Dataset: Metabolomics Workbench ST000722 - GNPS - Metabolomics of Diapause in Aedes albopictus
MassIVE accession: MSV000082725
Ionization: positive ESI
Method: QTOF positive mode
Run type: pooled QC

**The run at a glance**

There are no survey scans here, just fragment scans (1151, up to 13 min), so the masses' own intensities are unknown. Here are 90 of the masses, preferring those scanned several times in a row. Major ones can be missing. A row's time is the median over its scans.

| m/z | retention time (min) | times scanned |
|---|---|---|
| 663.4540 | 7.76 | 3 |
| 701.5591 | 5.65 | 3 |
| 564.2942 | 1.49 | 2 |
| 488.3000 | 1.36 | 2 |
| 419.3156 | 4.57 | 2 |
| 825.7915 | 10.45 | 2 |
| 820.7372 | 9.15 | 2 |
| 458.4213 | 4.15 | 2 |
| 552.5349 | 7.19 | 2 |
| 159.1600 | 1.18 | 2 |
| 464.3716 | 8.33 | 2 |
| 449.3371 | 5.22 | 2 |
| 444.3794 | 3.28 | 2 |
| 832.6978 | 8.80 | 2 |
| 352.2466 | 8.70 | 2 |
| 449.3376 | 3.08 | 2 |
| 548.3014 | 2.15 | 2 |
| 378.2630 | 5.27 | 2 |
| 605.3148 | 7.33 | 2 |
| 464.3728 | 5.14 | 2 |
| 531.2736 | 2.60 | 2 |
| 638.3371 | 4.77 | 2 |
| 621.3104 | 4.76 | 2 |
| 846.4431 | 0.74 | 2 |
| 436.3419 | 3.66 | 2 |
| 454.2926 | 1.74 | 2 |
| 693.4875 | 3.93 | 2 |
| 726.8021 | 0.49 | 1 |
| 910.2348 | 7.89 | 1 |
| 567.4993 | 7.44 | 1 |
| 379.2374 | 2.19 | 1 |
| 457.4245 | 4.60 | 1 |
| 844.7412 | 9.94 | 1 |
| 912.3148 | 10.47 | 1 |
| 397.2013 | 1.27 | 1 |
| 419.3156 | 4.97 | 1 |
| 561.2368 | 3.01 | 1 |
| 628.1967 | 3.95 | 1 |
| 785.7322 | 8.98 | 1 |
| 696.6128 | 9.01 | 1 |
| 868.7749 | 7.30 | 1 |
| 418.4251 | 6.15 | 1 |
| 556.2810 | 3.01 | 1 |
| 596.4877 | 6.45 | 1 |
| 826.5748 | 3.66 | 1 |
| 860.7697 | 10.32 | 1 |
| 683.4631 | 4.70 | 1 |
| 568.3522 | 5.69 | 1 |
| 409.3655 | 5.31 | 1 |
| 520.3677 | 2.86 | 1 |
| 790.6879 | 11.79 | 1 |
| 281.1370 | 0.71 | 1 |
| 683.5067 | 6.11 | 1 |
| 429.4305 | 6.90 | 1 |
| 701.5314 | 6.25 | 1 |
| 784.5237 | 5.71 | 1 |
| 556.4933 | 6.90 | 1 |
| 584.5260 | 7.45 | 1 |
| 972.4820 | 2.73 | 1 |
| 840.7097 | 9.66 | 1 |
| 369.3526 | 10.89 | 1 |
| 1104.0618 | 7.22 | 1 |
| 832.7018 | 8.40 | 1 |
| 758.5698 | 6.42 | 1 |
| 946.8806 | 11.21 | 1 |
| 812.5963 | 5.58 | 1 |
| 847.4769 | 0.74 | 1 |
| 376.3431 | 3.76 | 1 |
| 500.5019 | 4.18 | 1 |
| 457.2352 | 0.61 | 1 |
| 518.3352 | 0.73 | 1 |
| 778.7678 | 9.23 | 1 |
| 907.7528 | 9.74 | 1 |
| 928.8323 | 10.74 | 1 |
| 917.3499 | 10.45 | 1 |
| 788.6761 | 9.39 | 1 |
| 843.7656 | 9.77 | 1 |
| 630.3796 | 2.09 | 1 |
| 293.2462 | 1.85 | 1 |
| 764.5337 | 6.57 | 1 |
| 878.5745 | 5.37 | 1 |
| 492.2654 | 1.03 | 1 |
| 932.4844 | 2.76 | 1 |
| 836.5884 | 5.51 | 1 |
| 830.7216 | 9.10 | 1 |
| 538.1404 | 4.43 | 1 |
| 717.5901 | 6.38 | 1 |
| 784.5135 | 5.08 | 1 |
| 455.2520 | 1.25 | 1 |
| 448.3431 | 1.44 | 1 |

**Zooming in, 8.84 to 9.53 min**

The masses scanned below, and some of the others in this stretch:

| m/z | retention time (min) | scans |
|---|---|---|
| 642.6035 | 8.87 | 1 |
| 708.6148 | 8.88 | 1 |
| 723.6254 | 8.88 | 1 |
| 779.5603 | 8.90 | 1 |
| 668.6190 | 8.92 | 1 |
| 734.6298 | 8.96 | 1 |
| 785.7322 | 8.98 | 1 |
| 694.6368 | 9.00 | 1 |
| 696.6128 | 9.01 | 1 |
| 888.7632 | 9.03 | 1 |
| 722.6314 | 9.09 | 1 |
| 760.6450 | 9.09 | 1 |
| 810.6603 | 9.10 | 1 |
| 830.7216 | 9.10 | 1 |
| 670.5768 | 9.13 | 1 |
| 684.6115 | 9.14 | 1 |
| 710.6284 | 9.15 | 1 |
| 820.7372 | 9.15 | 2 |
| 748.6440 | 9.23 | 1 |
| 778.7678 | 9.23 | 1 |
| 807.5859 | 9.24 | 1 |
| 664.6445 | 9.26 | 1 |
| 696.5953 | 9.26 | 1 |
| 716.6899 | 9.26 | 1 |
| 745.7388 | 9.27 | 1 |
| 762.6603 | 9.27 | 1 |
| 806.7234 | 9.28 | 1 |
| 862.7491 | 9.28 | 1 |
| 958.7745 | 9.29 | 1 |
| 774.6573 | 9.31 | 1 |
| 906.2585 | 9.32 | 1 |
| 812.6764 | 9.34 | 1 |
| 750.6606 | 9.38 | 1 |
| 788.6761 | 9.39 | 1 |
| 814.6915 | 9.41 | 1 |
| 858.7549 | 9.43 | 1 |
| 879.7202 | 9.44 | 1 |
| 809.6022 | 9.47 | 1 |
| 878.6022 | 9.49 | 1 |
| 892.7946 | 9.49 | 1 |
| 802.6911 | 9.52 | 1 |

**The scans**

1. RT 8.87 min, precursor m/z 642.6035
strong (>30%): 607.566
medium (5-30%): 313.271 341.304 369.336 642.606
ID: Ion formula probably C39H80NO5+.
Assigned peaks: 341.304 = C21H41O3+; 369.336 = C23H45O3+; 607.566 = C39H75O4+ loss of H2O + NH3; 642.606 = C39H80NO5+ precursor

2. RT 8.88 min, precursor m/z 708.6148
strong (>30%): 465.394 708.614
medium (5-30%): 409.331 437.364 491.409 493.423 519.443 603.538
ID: Level 3: TG 40:2 | C43H78O6 | [M+NH4]+. Sum composition; the individual chains are not resolved.
Assigned peaks: 409.331 = C25H45O4+; 437.364 = C27H49O4+; 465.394 = C29H53O4+; 491.409 = C31H55O4+; 493.423 = C31H57O4+; 519.443 = C33H59O4+; 708.614 = C43H82NO6+ precursor

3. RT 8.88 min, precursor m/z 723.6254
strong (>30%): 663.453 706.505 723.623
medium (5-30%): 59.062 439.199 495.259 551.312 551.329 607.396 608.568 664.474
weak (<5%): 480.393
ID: Ion formula probably C43H83N2O6+. This ion alone may not settle the call.

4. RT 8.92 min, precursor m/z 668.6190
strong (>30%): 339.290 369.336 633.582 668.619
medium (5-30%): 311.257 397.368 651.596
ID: Fragments are those of a diacylglycerol. Mass fits DG 38:1, C41H78O5, as [M+NH4]+.
Assigned peaks: 311.257 = C19H35O3+; 339.290 = C21H39O3+; 369.336 = C23H45O3+; 397.368 = C25H49O3+; 633.582 = C41H77O4+ loss of H2O + NH3; 651.596 = C41H79O5+ loss of NH3; 668.619 = C41H82NO5+ precursor

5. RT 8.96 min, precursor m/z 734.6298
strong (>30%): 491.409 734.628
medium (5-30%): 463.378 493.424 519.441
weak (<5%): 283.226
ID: Lipid: TG 42:3 (C45H80O6, [M+NH4]+).
Assigned peaks: 283.226 = C17H31O3+; 463.378 = C29H51O4+; 491.409 = C31H55O4+; 493.424 = C31H57O4+; 519.441 = C33H59O4+; 734.628 = C45H84NO6+ precursor

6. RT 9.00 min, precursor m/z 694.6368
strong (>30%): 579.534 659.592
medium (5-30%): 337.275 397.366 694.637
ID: Ion C43H84NO5+, likely [M+NH4]+ of C43H80O5; structure open. Confidence 0.95. Class: Glycerolipids.
Assigned peaks: 397.366 = C25H49O3+; 579.534 = C37H71O4+; 659.592 = C43H79O4+ loss of H2O + NH3; 694.637 = C43H84NO5+ precursor

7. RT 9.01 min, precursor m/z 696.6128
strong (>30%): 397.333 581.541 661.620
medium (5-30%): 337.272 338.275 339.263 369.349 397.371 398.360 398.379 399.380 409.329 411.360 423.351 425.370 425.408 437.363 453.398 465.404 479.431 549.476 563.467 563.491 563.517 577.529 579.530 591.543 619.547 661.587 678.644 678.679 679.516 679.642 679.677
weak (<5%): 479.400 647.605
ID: Composition C42H82NO6+; not identified further. This scan alone may not settle the call.

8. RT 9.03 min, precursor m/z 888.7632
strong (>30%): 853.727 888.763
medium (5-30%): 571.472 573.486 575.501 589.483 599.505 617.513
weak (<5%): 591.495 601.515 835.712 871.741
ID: Ion C55H102NO7+, likely [M+NH4]+ of C55H98O7; structure open. Confidence 0.97. Class: Glycerolipids.
Assigned peaks: 571.472 = C37H63O4+; 573.486 = C37H65O4+; 575.501 = C37H67O4+; 589.483 = C37H65O5+; 591.495 = C37H67O5+; 599.505 = C39H67O4+; 601.515 = C39H69O4+; 617.513 = C39H69O5+; 835.712 = C55H95O5+ loss of 2 H2O + NH3; 853.727 = C55H97O6+ loss of H2O + NH3; 871.741 = C55H99O7+ loss of NH3; 888.763 = C55H102NO7+ precursor

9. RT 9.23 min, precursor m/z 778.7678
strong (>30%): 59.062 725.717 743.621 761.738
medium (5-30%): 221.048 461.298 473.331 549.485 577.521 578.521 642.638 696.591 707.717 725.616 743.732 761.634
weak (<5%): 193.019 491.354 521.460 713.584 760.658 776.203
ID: Ion C50H100NO4+, likely [M+NH4]+ of C50H96O4; structure open.

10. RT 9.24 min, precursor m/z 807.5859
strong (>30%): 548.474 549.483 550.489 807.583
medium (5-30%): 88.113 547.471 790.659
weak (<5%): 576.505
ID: Ion formula probably C49H84KO6+. This ion alone may not settle the call. Confidence 0.53.
Assigned peaks: 547.471 = C35H63O4+; 548.474 = C37H65K+•; 550.489 = C37H67K+•; 807.583 = C49H84KO6+ precursor

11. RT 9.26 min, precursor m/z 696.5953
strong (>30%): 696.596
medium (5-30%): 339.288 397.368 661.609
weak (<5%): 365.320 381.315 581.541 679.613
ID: Composition C45H78NO4+; not identified further. This scan alone may not settle the call.

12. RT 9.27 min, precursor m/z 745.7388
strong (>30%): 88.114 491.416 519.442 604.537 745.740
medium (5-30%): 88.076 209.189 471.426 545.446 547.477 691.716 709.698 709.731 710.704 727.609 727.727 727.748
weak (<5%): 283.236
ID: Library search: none. No confident formula. Mass differences fit H2O to 727.727. Small ions: 88.076 C4H10NO+.

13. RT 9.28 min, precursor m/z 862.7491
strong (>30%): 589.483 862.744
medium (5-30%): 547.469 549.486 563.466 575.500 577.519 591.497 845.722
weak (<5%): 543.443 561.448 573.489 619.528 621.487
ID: Ion C53H100NO7+, likely [M+NH4]+ of C53H96O7; structure open. Confidence 0.98. Class: Glycerolipids.
Assigned peaks: 547.469 = C35H63O4+; 549.486 = C35H65O4+; 561.448 = C35H61O5+; 563.466 = C35H63O5+; 573.489 = C37H65O4+; 575.500 = C37H67O4+; 577.519 = C37H69O4+; 589.483 = C37H65O5+; 591.497 = C37H67O5+; 619.528 = C39H71O5+; 845.722 = C53H97O7+ loss of NH3; 862.744 = C53H100NO7+ precursor

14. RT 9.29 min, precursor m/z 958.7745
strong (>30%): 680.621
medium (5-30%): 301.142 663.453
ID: Ion formula probably C56H105NNaO9+. This ion alone may not settle the call. Confidence 0.63.
Assigned peaks: 680.621 = C42H82NO5+

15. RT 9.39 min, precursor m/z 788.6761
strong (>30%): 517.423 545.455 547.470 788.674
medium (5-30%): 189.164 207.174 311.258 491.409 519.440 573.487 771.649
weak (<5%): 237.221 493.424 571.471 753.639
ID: Lipid: TG 46:4 (C49H86O6, [M+NH4]+).
Assigned peaks: 189.164 = C14H21+; 207.174 = C14H23O+; 237.221 = C16H29O+; 311.258 = C19H35O3+; 491.409 = C31H55O4+; 493.424 = C31H57O4+; 517.423 = C33H57O4+; 519.440 = C33H59O4+; 545.455 = C35H61O4+; 547.470 = C35H63O4+; 571.471 = C37H63O4+; 573.487 = C37H65O4+; 753.639 = C49H85O5+ loss of H2O + NH3; 771.649 = C49H87O6+ loss of NH3; 788.674 = C49H90NO6+ precursor

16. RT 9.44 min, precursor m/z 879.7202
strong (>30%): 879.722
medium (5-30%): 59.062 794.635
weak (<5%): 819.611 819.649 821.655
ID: Ion formula probably C55H95N2O6+. This ion alone may not settle the call.

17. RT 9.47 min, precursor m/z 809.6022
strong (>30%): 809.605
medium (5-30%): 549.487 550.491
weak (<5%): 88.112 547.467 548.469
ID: Elutes with scan 15, and the two masses fit one molecule, C49H86O6, as [M+NH4]+ there and [M+K]+ here. So this ion is probably C49H86KO6+.
Assigned peaks: 548.469 = C37H65K+•; 549.487 = C35H65O4+; 809.605 = C49H86KO6+ precursor

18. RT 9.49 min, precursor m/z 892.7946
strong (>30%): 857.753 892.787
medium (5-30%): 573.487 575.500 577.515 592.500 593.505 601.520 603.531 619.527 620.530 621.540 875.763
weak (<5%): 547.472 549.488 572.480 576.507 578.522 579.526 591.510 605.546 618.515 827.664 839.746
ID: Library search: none. No confident formula. Mass differences fit NH3 to 875.763, H2O + NH3 to 857.753.

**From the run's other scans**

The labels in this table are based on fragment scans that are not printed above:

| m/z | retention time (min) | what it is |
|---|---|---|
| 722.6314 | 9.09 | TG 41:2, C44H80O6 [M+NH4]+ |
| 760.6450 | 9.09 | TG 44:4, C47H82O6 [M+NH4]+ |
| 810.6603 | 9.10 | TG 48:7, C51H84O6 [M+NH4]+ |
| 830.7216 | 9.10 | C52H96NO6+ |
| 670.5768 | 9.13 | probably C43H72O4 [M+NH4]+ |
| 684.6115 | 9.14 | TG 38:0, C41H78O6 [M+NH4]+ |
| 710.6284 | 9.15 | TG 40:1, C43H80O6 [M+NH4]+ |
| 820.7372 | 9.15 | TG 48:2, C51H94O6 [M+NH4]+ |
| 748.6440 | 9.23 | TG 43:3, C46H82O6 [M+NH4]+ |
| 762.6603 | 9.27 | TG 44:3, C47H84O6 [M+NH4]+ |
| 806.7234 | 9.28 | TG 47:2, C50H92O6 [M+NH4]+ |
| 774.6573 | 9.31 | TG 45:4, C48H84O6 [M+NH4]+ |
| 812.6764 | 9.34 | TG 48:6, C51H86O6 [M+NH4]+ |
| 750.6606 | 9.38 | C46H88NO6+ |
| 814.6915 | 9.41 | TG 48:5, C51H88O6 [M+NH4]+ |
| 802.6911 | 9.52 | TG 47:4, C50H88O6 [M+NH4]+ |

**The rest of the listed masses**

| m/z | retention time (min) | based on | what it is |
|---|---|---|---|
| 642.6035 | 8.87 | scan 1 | tentatively C39H80NO5+ |
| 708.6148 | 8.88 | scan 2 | TG 40:2, C43H78O6 [M+NH4]+ |
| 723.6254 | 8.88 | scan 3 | tentatively C43H83N2O6+ |
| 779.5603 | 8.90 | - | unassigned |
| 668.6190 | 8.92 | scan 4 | DG 38:1, C41H78O5 [M+NH4]+ |
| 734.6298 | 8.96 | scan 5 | TG 42:3, C45H80O6 [M+NH4]+ |
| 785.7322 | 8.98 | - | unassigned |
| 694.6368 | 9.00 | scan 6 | probably C43H80O5 [M+NH4]+ |
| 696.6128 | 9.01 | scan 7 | probably C42H82NO6+ |
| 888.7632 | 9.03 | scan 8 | probably C55H98O7 [M+NH4]+ |
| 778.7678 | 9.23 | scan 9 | probably C50H96O4 [M+NH4]+ |
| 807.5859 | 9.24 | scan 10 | tentatively C49H84KO6+ |
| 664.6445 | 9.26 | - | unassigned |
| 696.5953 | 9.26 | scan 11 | probably C45H78NO4+ |
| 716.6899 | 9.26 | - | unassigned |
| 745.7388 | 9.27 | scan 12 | unassigned |
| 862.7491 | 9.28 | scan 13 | probably C53H96O7 [M+NH4]+ |
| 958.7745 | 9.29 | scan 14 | tentatively C56H105NNaO9+ |
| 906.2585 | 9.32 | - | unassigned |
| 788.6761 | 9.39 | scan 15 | TG 46:4, C49H86O6 [M+NH4]+ |
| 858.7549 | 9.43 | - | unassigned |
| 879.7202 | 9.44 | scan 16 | tentatively C55H95N2O6+ |
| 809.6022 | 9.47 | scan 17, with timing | probably [M+K]+ of the molecule that gives 788.6761 (TG 46:4) |
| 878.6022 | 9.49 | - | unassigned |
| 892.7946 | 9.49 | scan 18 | unassigned |

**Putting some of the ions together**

- At 9.39 min, 2 masses probably come from one molecule, TG 46:4 (C49H86O6): 788.6761 [M+NH4]+ and 809.6022 [M+K]+.